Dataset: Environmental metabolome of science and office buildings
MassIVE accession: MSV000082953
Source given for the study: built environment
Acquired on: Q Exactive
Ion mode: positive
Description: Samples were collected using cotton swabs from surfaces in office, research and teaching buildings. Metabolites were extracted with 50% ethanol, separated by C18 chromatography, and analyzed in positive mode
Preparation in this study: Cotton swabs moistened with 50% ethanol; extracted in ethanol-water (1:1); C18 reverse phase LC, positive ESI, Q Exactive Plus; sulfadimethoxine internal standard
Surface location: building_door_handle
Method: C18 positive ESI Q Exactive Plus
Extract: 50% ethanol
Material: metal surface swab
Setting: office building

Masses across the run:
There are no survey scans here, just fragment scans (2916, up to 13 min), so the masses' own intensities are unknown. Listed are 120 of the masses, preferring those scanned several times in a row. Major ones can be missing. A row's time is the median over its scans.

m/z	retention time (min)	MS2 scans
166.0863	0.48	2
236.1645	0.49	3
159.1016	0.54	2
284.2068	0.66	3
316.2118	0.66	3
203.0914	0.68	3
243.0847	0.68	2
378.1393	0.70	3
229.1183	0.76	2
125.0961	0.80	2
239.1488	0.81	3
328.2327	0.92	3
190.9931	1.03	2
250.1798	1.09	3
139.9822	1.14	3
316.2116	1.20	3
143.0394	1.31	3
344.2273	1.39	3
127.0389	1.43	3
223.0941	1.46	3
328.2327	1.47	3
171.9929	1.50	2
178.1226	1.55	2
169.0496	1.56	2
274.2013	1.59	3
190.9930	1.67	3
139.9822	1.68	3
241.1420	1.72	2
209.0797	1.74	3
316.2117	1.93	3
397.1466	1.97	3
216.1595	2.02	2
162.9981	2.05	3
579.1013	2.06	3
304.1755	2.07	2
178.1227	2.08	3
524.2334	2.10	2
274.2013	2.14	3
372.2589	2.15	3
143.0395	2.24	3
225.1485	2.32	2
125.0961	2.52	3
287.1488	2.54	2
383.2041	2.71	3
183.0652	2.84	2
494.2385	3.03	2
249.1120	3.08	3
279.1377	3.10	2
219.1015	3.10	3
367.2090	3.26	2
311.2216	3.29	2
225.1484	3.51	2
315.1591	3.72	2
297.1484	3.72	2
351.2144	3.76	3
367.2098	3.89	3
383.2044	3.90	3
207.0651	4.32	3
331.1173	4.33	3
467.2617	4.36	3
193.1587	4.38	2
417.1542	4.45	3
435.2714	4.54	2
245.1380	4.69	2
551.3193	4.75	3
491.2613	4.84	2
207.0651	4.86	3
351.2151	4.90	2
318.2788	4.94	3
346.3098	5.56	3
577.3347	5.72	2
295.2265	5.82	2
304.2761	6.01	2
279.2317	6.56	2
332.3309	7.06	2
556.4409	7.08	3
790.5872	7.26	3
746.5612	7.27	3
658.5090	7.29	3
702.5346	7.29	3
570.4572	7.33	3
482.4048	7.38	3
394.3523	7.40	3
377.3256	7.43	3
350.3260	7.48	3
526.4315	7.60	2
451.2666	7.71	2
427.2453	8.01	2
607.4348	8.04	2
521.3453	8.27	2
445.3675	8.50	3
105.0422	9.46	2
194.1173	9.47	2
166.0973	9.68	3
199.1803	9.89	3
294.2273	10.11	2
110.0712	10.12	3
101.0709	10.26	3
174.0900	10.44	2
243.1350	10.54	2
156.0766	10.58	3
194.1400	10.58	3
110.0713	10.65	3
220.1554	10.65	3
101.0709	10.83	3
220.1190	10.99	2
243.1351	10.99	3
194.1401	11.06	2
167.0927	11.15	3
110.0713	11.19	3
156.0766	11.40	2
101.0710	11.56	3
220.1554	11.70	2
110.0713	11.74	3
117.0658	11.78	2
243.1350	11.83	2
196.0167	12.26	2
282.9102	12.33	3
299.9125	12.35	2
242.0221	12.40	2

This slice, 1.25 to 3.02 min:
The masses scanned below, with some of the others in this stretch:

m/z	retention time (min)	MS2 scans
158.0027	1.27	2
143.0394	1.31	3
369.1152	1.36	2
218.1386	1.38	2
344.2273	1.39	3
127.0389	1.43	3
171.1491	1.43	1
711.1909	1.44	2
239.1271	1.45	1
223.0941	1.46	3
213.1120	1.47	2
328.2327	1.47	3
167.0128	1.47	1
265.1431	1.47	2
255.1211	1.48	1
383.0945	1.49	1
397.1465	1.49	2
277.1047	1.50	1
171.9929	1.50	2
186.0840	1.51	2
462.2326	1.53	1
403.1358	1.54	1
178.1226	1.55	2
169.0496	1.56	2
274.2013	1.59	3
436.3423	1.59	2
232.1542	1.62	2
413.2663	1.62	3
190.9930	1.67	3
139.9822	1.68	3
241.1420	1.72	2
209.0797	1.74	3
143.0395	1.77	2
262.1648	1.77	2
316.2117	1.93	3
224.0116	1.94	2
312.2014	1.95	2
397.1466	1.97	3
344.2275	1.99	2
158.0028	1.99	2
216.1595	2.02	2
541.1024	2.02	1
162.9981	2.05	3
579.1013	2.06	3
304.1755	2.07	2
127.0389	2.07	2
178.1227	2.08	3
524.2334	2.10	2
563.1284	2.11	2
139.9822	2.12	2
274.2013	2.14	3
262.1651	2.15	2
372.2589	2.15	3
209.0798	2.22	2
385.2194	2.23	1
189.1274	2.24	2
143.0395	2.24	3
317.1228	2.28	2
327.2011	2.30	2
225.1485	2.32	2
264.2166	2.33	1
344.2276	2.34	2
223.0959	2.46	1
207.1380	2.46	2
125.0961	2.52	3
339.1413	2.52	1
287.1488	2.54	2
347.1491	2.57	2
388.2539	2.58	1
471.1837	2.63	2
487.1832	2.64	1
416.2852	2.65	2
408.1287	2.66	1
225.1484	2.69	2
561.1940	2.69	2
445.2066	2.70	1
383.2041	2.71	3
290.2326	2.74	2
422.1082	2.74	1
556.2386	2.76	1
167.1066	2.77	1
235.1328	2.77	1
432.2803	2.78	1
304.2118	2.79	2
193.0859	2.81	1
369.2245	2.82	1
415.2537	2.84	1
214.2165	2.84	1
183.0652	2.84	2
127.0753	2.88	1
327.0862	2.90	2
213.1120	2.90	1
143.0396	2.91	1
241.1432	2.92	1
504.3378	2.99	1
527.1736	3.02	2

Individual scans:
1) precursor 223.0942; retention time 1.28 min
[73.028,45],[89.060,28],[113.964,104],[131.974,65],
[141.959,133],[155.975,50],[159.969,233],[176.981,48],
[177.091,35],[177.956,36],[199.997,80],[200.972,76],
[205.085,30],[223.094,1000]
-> Tentative composition C10H16NaO4+. The call may need more than this one scan.

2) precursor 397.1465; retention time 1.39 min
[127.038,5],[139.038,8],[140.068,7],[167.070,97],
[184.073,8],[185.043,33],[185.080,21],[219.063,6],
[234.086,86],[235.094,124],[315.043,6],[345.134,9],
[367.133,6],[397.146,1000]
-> [M+Na]+ of C17H26O9; a weak lead is Dihydrosyringin, COc1cc(CCCO)cc(OC)c1OC1OC(CO)C(O)C(O)C1O or something close to it. Confidence 0.51.
Fragment ions:
  127.038: C6H7O3+
  139.038: C7H7O3+
  167.070: C9H11O3+
  185.043: C6H10NaO5+
  185.080: C9H13O4+
  219.063: C10H12NaO4+
  234.086: C11H15NaO4+•
  235.094: C11H16NaO4+
  397.146: precursor
Possible structures for C17H26O9 [M+Na]+ (probability):
  Dihydrosyringin, COc1cc(CCCO)cc(OC)c1OC1OC(CO)C(O)C(O)C1O 0.41
  none of these 0.59

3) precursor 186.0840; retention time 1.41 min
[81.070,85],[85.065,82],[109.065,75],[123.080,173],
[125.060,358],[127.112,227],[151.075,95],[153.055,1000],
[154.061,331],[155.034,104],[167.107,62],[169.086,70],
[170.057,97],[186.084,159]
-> Ion C9H13O4+, likely [M+H]+ of C9H12O4; structure open. The selected precursor is its M+1 isotope peak. Confidence 0.74.

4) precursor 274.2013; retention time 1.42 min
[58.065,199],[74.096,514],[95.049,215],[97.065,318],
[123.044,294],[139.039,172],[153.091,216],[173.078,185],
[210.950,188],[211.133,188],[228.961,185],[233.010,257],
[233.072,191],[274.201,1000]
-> Tentative composition C14H28NO4+. Confidence 0.81.
Fragment ions:
  95.049: C6H7O+
  97.065: C6H9O+
  123.044: C7H7O2+
  139.039: C7H7O3+
  211.133: C12H19O3+
  274.201: precursor

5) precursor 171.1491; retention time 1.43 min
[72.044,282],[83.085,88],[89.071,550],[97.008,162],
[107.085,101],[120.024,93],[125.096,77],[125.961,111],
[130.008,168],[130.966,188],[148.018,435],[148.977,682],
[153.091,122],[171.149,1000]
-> The ion is C9H19N2O+. This scan alone may not settle the call.

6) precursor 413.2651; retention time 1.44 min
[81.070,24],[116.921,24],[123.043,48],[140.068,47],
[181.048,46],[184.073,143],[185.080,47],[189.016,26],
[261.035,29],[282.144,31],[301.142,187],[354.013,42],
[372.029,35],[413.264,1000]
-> Small ions: 81.070 C6H9+. No formula scored well. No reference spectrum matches.

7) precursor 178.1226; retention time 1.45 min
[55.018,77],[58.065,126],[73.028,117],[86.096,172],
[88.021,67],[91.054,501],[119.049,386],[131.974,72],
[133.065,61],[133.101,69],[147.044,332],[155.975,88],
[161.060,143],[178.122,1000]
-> Ion C11H16NO+, likely [M+H]+ of C11H15NO; structure open. Confidence 0.84.
Fragment ions:
  55.018: C3H3O+
  58.065: C3H8N+
  86.096: C5H12N+ loss of C6H4O
  91.054: C7H7+ loss of C4H9NO
  119.049: C8H7O+ loss of C3H9N
  133.065: C9H9O+ loss of C2H7N
  133.101: C10H13+ loss of CH3NO
  178.122: precursor

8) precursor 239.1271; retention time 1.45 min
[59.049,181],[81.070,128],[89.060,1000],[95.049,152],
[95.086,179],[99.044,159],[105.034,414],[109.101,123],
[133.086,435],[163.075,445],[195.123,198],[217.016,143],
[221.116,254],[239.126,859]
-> Losses from the precursor: H2O to 221.116. Candidate ion formulas, none certain: C13H19O4+, score 0.80. Top candidate: [M+H]+ of C13H18O4. Under C13H19O4+: peaks explained: 221.116 C13H17O3+, 163.075 C10H11O2+, 133.086 C6H13O3+, 109.101 C8H13+, 105.034 C7H5O+, 99.044 C5H7O2+, 95.086 C7H11+, 95.049 C6H7O+, 89.060 C4H9O2+, 81.070 C6H9+, 59.049 C3H7O+. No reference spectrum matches.

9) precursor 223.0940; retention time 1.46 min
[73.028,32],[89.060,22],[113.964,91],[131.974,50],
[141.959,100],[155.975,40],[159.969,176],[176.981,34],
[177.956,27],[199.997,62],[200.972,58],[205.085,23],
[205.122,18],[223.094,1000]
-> Tentative composition C10H16NaO4+. Another ion of the same compound would help confirm this.

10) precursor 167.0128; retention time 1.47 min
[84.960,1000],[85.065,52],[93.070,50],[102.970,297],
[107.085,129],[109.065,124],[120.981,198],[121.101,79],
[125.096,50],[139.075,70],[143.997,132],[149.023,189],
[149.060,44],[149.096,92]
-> Likely inorganic or metal-containing ion. This scan alone may not settle the call. Confidence 0.78.

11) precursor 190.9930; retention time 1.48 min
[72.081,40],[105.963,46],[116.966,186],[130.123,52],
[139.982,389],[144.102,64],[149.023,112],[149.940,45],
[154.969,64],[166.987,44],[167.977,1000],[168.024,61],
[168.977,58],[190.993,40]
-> Likely inorganic or metal-containing ion. Confidence 0.80.

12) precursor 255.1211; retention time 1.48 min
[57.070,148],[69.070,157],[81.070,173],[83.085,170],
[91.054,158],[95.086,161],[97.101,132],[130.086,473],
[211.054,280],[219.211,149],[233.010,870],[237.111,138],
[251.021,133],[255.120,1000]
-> Losses from the precursor: H2O to 237.111. Small ions: 130.086 C6H12NO2+, 97.101 C7H13+, 95.086 C7H11+, 91.054 C7H7+, 83.085 C6H11+, 81.070 C6H9+, 69.070 C5H9+, 57.070 C4H9+. Possible markers: 91.054 (benzyl or tropylium). No formula scored well. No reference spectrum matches.

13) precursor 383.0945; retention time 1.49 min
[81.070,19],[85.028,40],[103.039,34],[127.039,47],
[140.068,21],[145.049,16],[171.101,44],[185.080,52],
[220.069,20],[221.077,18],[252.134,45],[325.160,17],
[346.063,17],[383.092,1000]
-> Small ions: 145.049 C6H9O4+, 127.039 C6H7O3+, 103.039 C4H7O3+, 85.028 C4H5O2+, 81.070 C6H9+. No formula scored well. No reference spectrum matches.

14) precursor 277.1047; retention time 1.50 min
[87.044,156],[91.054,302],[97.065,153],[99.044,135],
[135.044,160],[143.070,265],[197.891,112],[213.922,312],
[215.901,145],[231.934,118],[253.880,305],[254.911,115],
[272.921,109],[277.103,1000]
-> Ion C13H18NaO5+, likely [M+Na]+ of C13H18O5; structure open. This scan alone may not settle the call. Confidence 0.72.
Fragment ions:
  87.044: C4H7O2+
  91.054: C7H7+
  97.065: C6H9O+
  99.044: C5H7O2+
  135.044: C8H7O2+
  143.070: C7H11O3+
  277.103: precursor

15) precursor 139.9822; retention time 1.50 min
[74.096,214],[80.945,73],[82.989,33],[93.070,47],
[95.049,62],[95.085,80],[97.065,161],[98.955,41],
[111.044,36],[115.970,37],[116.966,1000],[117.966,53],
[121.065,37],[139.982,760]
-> No formula scored well. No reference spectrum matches.

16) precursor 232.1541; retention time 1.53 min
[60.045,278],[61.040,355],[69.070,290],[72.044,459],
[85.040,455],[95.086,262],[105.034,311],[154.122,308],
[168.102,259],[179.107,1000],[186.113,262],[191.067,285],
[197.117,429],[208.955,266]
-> Tentative composition C11H22NO4+. Confidence 0.81.
Fragment ions:
  69.070: C5H9+
  95.086: C7H11+
  105.034: C7H5O+
  154.122: C9H16NO+ loss of C2H6O3
  168.102: C9H14NO2+
  179.107: C11H15O2+ loss of 2 H2O + NH3
  186.113: C9H16NO3+ loss of C2H6O
  197.117: C11H17O3+ loss of H2O + NH3

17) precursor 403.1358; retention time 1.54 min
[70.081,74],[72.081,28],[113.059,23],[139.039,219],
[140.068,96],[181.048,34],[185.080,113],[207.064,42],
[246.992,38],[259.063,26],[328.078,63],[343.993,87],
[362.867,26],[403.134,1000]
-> Tentative composition C19H24NaO8+.

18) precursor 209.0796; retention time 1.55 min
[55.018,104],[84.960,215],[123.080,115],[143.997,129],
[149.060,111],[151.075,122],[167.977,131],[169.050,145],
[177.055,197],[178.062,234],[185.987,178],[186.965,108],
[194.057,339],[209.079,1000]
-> Losses from the precursor: CH4O to 177.055, C2H4O2 to 149.060, C3H2O3 to 123.080. Small ions: 169.050 C8H9O4+, 151.075 C9H11O2+, 123.080 C8H11O+, 55.018 C3H3O+. No formula scored well. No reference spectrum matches.

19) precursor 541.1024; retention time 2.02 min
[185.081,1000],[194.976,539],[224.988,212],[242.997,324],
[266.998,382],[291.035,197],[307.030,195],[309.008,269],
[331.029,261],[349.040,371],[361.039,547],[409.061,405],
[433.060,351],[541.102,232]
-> Losses from the precursor: C5H8O4 to 409.061, C6H12O6 to 361.039. No formula scored well. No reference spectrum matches.

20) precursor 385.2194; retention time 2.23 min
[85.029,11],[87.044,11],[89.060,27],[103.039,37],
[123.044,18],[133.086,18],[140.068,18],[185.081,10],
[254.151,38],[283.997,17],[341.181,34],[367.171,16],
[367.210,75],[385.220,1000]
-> Losses from the precursor: H2O to 367.210. Small ions: 133.086 C6H13O3+, 123.044 C7H7O2+, 103.039 C4H7O3+, 89.060 C4H9O2+, 87.044 C4H7O2+, 85.029 C4H5O2+. Possible markers: 133.086 (polyethylene glycol unit), 89.060 (polyethylene glycol unit). Candidate ion formulas, none certain: C18H34NaO7+, score 0.47. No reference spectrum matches.

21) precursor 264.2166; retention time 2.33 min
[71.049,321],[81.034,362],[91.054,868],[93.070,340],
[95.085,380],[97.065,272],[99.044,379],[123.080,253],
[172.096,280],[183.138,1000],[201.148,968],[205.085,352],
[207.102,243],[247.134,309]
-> Ion C13H30NO4+, likely [M+NH4]+ of C13H26O4; structure open. This scan alone may not settle the call. Confidence 0.70.
Fragment ions:
  71.049: C4H7O+
  81.034: C5H5O+
  91.054: C7H7+
  93.070: C7H9+
  95.085: C7H11+
  97.065: C6H9O+
  99.044: C5H7O2+
  123.080: C8H11O+
  183.138: C11H19O2+
  201.148: C11H21O3+

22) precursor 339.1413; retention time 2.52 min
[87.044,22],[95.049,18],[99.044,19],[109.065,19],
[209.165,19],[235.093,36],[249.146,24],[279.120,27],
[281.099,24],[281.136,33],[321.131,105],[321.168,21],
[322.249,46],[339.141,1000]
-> Ion C15H24NaO7+, likely [M+Na]+ of C15H24O7; structure open. Confidence 0.91.
Fragment ions:
  87.044: C4H7O2+
  95.049: C6H7O+
  99.044: C5H7O2+
  109.065: C7H9O+
  235.093: C11H16NaO4+
  249.146: C13H22NaO3+ loss of C2H2O4
  279.120: C13H20NaO5+ loss of C2H4O2
  281.099: C12H18NaO6+ loss of C3H6O
  281.136: C13H22NaO5+ loss of C2H2O2
  321.131: C15H22NaO6+ loss of H2O
  339.141: precursor

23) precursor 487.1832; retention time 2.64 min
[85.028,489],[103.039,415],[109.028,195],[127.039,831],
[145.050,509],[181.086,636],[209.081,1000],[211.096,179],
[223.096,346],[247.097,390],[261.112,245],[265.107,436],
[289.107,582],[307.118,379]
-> The ion is C22H31O12+. Confidence 0.98.
Fragment ions:
  85.028: C4H5O2+
  103.039: C4H7O3+
  109.028: C6H5O2+
  127.039: C6H7O3+
  145.050: C6H9O4+
  181.086: C10H13O3+
  209.081: C11H13O4+
  211.096: C11H15O4+
  223.096: C12H15O4+
  247.097: C14H15O4+
  261.112: C15H17O4+
  265.107: C14H17O5+
  289.107: C16H17O5+
  307.118: C16H19O6+

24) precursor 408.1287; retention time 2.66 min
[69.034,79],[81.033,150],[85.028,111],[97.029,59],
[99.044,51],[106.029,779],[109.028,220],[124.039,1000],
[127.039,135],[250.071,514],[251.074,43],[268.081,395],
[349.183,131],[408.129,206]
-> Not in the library, but it fragments like Poliothrysoside (O=C(OCC1OC(Oc2ccc(O)cc2CO)C(O)C(O)C1O)c1ccccc1) offset by +0.9952 = +N -CH. (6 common, 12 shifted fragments) Ion C19H22NO9+, neutral C19H21NO9. The scaffold is a hypothesis.
Fragment ions:
  81.033: C5H5O+
  85.028: C4H5O2+
  97.029: C5H5O2+
  106.029: C6H4NO+
  109.028: C6H5O2+
  124.039: C6H6NO2+
  127.039: C6H7O3+
  250.071: C12H12NO5+
  268.081: C12H14NO6+
  408.129: precursor

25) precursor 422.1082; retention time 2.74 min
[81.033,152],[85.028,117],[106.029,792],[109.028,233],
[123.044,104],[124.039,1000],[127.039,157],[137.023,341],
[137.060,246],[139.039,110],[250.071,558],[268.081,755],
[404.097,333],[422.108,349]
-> The ion is C19H20NO10+. Confidence 1.00.
Fragment ions:
  81.033: C5H5O+
  85.028: C4H5O2+
  106.029: C6H4NO+
  109.028: C6H5O2+
  123.044: C7H7O2+
  124.039: C6H6NO2+
  127.039: C6H7O3+
  137.023: C7H5O3+
  137.060: C8H9O2+
  139.039: C7H7O3+
  250.071: C12H12NO5+
  268.081: C12H14NO6+
  404.097: C19H18NO9+ loss of H2O
  422.108: precursor

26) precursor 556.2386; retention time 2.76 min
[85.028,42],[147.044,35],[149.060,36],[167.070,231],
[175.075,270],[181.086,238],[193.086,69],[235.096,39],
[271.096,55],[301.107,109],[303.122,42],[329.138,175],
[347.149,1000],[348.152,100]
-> Ion C26H38NO12+, likely [M+NH4]+ of C26H34O12; structure open. Confidence 0.99.
Fragment ions:
  85.028: C4H5O2+
  167.070: C9H11O3+
  175.075: C11H11O2+
  181.086: C10H13O3+
  193.086: C11H13O3+
  271.096: C16H15O4+
  301.107: C17H17O5+
  303.122: C17H19O5+
  329.138: C19H21O5+
  347.149: C19H23O6+

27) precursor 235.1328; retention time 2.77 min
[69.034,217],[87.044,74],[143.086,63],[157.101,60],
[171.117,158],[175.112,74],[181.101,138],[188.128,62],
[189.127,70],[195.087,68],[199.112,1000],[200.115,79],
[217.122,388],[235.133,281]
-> The ion is C14H19O3+. Confidence 1.00.
Fragment ions:
  69.034: C4H5O+
  87.044: C4H7O2+
  143.086: C11H11+ loss of C3H8O3
  157.101: C12H13+ loss of C2H6O3
  171.117: C13H15+ loss of CH2O2 + H2O
  175.112: C12H15O+ loss of C2H4O2
  181.101: C14H13+ loss of 3 H2O
  189.127: C13H17O+ loss of CH2O2
  199.112: C14H15O+ loss of 2 H2O
  217.122: C14H17O2+ loss of H2O
  235.133: precursor

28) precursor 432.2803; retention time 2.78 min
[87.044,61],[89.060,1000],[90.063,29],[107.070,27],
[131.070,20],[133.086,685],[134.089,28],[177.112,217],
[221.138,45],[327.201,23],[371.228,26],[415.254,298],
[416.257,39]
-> [M+NH4]+ of C18H38O10, probably Nonaethylene glycol, OCCOCCOCCOCCOCCOCCOCCOCCOCCO. Confidence 0.88.
Fragment ions:
  87.044: C4H7O2+
  89.060: C4H9O2+
  133.086: C6H13O3+
  177.112: C8H17O4+
  221.138: C10H21O5+
  415.254: C18H39O10+ loss of NH3
Possible structures for C18H38O10 [M+NH4]+ (probability):
  Nonaethylene glycol, OCCOCCOCCOCCOCCOCCOCCOCCOCCO 0.88
  none of these 0.12

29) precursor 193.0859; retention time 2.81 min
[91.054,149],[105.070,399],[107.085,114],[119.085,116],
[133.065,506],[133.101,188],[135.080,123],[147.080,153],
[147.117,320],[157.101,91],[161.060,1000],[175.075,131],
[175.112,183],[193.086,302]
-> The ion is C11H13O3+. Confidence 1.00.
Fragment ions:
  91.054: C7H7+
  105.070: C8H9+ loss of C3H4O3
  107.085: C8H11+ loss of C3H2O3
  119.085: C9H11+ loss of C2H2O3
  133.065: C9H9O+ loss of C2H4O2
  135.080: C9H11O+ loss of C2H2O2
  147.080: C10H11O+ loss of CH2O2
  161.060: C10H9O2+ loss of CH4O
  175.075: C11H11O2+ loss of H2O
  193.086: precursor

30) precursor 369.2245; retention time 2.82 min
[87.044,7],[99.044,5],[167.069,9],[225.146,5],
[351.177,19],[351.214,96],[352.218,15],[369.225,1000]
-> Ion C18H34NaO6+, likely [M+Na]+ of C18H34O6; structure open. Confidence 0.98.
Fragment ions:
  87.044: C4H7O2+
  99.044: C5H7O2+
  167.069: C7H12NaO3+
  225.146: C11H22NaO3+
  351.214: C18H32NaO5+ loss of H2O
  369.225: precursor
Possible structures for C18H34O6 [M+Na]+ (probability):
  Phloionic acid, O=C(O)CCCCCCCC(O)C(O)CCCCCCCC(=O)O 0.14
  13-(2,3-dihydroxycyclopentyl)-6,7-dihydroxytridecanoic acid, O=C(O)CCCCC(O)C(O)CCCCCCC1CCC(O)C1O 0.03
  none of these 0.83

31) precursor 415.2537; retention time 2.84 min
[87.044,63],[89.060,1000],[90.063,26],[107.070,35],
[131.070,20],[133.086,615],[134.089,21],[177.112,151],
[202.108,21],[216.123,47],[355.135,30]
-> Elutes with scan 28, and the two masses fit one molecule, C18H38O10, as [M+NH4]+ there and [M+H]+ here. Tentative: Nonaethylene glycol (C18H38O10, [M+H]+), OCCOCCOCCOCCOCCOCCOCCOCCOCCO, or a close isomer.
Fragment ions:
  87.044: C4H7O2+
  89.060: C4H9O2+
  107.070: C4H11O3+
  131.070: C6H11O3+
  133.086: C6H13O3+
  177.112: C8H17O4+

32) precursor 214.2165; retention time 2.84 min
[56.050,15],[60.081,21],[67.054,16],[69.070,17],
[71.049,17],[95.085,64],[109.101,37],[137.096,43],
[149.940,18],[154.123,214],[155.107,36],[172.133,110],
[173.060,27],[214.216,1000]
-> Tentative composition C13H28NO+. The call may need more than this one scan.

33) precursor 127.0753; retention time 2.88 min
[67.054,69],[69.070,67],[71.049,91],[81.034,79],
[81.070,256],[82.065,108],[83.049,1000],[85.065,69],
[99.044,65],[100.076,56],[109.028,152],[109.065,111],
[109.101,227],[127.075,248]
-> The ion is C7H11O2+. Confidence 1.00.
Fragment ions:
  67.054: C5H7+ loss of C2H4O2
  69.070: C5H9+ loss of C2H2O2
  71.049: C4H7O+ loss of C3H4O
  81.034: C5H5O+ loss of C2H6O
  81.070: C6H9+ loss of CH2O2
  83.049: C5H7O+ loss of C2H4O
  85.065: C5H9O+ loss of C2H2O
  99.044: C5H7O2+ loss of C2H4
  109.065: C7H9O+ loss of H2O
  127.075: precursor

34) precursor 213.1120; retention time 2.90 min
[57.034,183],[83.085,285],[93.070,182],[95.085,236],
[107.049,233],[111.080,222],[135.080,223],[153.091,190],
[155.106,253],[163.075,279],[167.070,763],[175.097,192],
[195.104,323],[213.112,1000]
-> Ion C11H17O4+, likely [M+H]+ of C11H16O4; structure open. Confidence 0.92.
Fragment ions:
  57.034: C3H5O+
  83.085: C6H11+
  93.070: C7H9+
  95.085: C7H11+
  107.049: C7H7O+
  111.080: C7H11O+
  135.080: C9H11O+ loss of C2H6O3
  153.091: C9H13O2+ loss of C2H4O2
  155.106: C9H15O2+ loss of C2H2O2
  163.075: C10H11O2+
  167.070: C9H11O3+ loss of C2H6O
  175.097: C8H15O4+ loss of C3H2
  213.112: precursor
Possible structures for C11H16O4 [M+H]+ (probability):
  4-(3-hydroxypropyl)-2,6-dimethoxyphenol, COc1cc(CCCO)cc(OC)c1O 0.38
  none of these 0.62

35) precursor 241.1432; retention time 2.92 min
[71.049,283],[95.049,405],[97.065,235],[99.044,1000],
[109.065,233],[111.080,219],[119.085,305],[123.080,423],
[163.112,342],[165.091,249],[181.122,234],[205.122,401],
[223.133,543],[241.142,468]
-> The ion is C13H21O4+. Confidence 0.99.
Fragment ions:
  71.049: C4H7O+
  95.049: C6H7O+
  97.065: C6H9O+
  99.044: C5H7O2+
  109.065: C7H9O+
  111.080: C7H11O+
  119.085: C9H11+
  123.080: C8H11O+
  163.112: C11H15O+ loss of C2H6O3
  165.091: C10H13O2+ loss of C3H8O2
  181.122: C11H17O2+ loss of C2H4O2
  205.122: C13H17O2+ loss of 2 H2O
  223.133: C13H19O3+ loss of H2O
  241.142: precursor
Possible structures for C13H20O4 [M+H]+ (probability):
  tridecane-2,5,8,11-tetrone, CCC(=O)CCC(=O)CCC(=O)CCC(C)=O 0.10
  tridecane-2,5,8,12-tetrone, CC(=O)CCCC(=O)CCC(=O)CCC(C)=O 0.06
  tridecane-2,5,9,12-tetrone, CC(=O)CCC(=O)CCCC(=O)CCC(C)=O 0.06
  none of these 0.78

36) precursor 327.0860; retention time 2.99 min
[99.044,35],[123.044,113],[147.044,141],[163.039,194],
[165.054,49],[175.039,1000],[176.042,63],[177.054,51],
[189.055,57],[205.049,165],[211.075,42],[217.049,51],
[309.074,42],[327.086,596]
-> The ion is C18H15O6+. Confidence 1.00.
Fragment ions:
  123.044: C7H7O2+
  147.044: C9H7O2+
  163.039: C9H7O3+
  165.054: C9H9O3+
  175.039: C10H7O3+
  177.054: C10H9O3+
  189.055: C11H9O3+
  205.049: C11H9O4+
  211.075: C14H11O2+
  217.049: C12H9O4+
  327.086: precursor

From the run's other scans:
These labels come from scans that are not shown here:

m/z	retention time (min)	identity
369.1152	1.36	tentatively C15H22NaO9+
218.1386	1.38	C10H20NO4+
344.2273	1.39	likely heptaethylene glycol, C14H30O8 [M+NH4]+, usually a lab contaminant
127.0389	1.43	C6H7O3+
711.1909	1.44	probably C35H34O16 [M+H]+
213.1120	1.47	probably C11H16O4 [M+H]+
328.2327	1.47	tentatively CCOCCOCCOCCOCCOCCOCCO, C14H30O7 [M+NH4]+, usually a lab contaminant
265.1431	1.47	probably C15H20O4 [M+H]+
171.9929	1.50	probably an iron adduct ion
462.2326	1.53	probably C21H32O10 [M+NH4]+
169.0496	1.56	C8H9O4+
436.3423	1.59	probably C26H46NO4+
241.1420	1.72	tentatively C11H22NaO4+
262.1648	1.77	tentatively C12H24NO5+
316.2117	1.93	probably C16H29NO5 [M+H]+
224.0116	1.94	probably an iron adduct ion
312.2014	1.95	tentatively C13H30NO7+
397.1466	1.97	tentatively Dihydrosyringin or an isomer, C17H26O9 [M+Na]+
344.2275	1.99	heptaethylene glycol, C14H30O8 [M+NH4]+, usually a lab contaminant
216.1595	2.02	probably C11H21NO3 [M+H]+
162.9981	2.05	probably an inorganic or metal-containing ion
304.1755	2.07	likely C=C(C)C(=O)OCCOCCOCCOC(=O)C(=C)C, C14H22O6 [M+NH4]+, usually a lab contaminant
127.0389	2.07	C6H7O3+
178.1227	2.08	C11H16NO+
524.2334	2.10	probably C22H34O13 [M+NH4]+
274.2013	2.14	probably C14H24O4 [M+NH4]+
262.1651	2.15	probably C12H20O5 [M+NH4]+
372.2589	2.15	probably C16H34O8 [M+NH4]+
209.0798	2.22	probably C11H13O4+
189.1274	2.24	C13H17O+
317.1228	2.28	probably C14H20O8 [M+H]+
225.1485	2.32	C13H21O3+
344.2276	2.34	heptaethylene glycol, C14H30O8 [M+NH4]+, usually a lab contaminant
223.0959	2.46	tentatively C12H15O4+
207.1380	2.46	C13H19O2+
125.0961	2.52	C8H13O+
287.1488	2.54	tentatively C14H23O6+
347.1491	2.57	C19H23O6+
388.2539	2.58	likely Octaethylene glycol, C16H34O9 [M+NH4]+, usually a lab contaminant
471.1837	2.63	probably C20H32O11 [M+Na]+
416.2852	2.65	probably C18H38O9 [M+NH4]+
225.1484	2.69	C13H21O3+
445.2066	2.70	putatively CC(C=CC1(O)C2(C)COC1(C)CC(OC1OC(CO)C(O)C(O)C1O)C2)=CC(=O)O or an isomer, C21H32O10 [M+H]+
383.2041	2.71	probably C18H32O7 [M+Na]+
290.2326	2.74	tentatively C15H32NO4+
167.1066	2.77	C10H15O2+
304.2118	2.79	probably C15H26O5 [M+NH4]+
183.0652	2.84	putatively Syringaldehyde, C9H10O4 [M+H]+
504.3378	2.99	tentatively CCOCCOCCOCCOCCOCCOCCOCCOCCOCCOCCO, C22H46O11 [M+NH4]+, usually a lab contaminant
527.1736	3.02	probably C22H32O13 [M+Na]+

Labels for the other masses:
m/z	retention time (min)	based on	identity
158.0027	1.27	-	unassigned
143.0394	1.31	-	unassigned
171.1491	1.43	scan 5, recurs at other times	probably C9H19N2O+ (perhaps background, or a peak's tail)
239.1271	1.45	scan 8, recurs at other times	unassigned (perhaps background, or a peak's tail)
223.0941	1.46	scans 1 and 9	tentatively C10H16NaO4+
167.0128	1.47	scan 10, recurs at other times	probably an inorganic or metal-containing ion (perhaps background, or a peak's tail)
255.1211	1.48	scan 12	unassigned
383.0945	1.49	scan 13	unassigned
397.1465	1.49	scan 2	tentatively Dihydrosyringin or an isomer, C17H26O9 [M+Na]+
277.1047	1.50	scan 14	probably C13H18O5 [M+Na]+
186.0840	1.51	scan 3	perhaps an isotope peak of C9H13O4+
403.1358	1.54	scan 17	tentatively C19H24NaO8+
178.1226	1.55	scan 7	probably C11H15NO [M+H]+
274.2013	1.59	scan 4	tentatively C14H28NO4+
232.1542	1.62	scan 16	tentatively C11H22NO4+
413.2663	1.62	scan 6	unassigned
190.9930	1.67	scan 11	probably an inorganic or metal-containing ion
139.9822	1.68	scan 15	unassigned
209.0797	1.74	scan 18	unassigned
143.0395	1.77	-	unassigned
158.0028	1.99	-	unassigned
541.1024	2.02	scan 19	unassigned
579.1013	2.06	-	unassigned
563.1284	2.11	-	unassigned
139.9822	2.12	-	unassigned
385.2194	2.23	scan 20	unassigned
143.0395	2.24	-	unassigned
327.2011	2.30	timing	probably [M+H]+ of the molecule that gives 344.2276 (heptaethylene glycol), usually a lab contaminant
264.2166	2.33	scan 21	probably C13H26O4 [M+NH4]+
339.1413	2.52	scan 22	probably C15H24O7 [M+Na]+
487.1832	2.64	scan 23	C22H31O12+
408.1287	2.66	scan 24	C19H22NO9+
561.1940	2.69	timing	probably [M+Na]+ of the molecule that gives 556.2386 (C26H34O12)
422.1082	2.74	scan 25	C19H20NO10+
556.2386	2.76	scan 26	probably C26H34O12 [M+NH4]+
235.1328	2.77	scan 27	C14H19O3+
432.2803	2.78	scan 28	likely Nonaethylene glycol, C18H38O10 [M+NH4]+, usually a lab contaminant
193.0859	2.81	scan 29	C11H13O3+
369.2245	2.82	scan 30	probably C18H34O6 [M+Na]+
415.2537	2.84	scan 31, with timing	probably [M+H]+ of the molecule that gives 432.2803 (likely Nonaethylene glycol), usually a lab contaminant
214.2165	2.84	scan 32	tentatively C13H28NO+
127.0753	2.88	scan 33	C7H11O2+
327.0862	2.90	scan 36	C18H15O6+
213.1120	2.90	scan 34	probably C11H16O4 [M+H]+
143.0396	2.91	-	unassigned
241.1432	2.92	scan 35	C13H21O4+

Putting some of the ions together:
- At 2.34 min, 2 masses probably come from one molecule, heptaethylene glycol (C14H30O8), usually a lab contaminant: 344.2276 [M+NH4]+ and 327.2011 [M+H]+.
- At 2.76 min, 2 masses probably come from one molecule, C26H34O12: 556.2386 [M+NH4]+ and 561.1940 [M+Na]+.
- At 2.78 min, 2 masses probably come from one molecule, likely Nonaethylene glycol (C18H38O10), usually a lab contaminant: 432.2803 [M+NH4]+ and 415.2537 [M+H]+.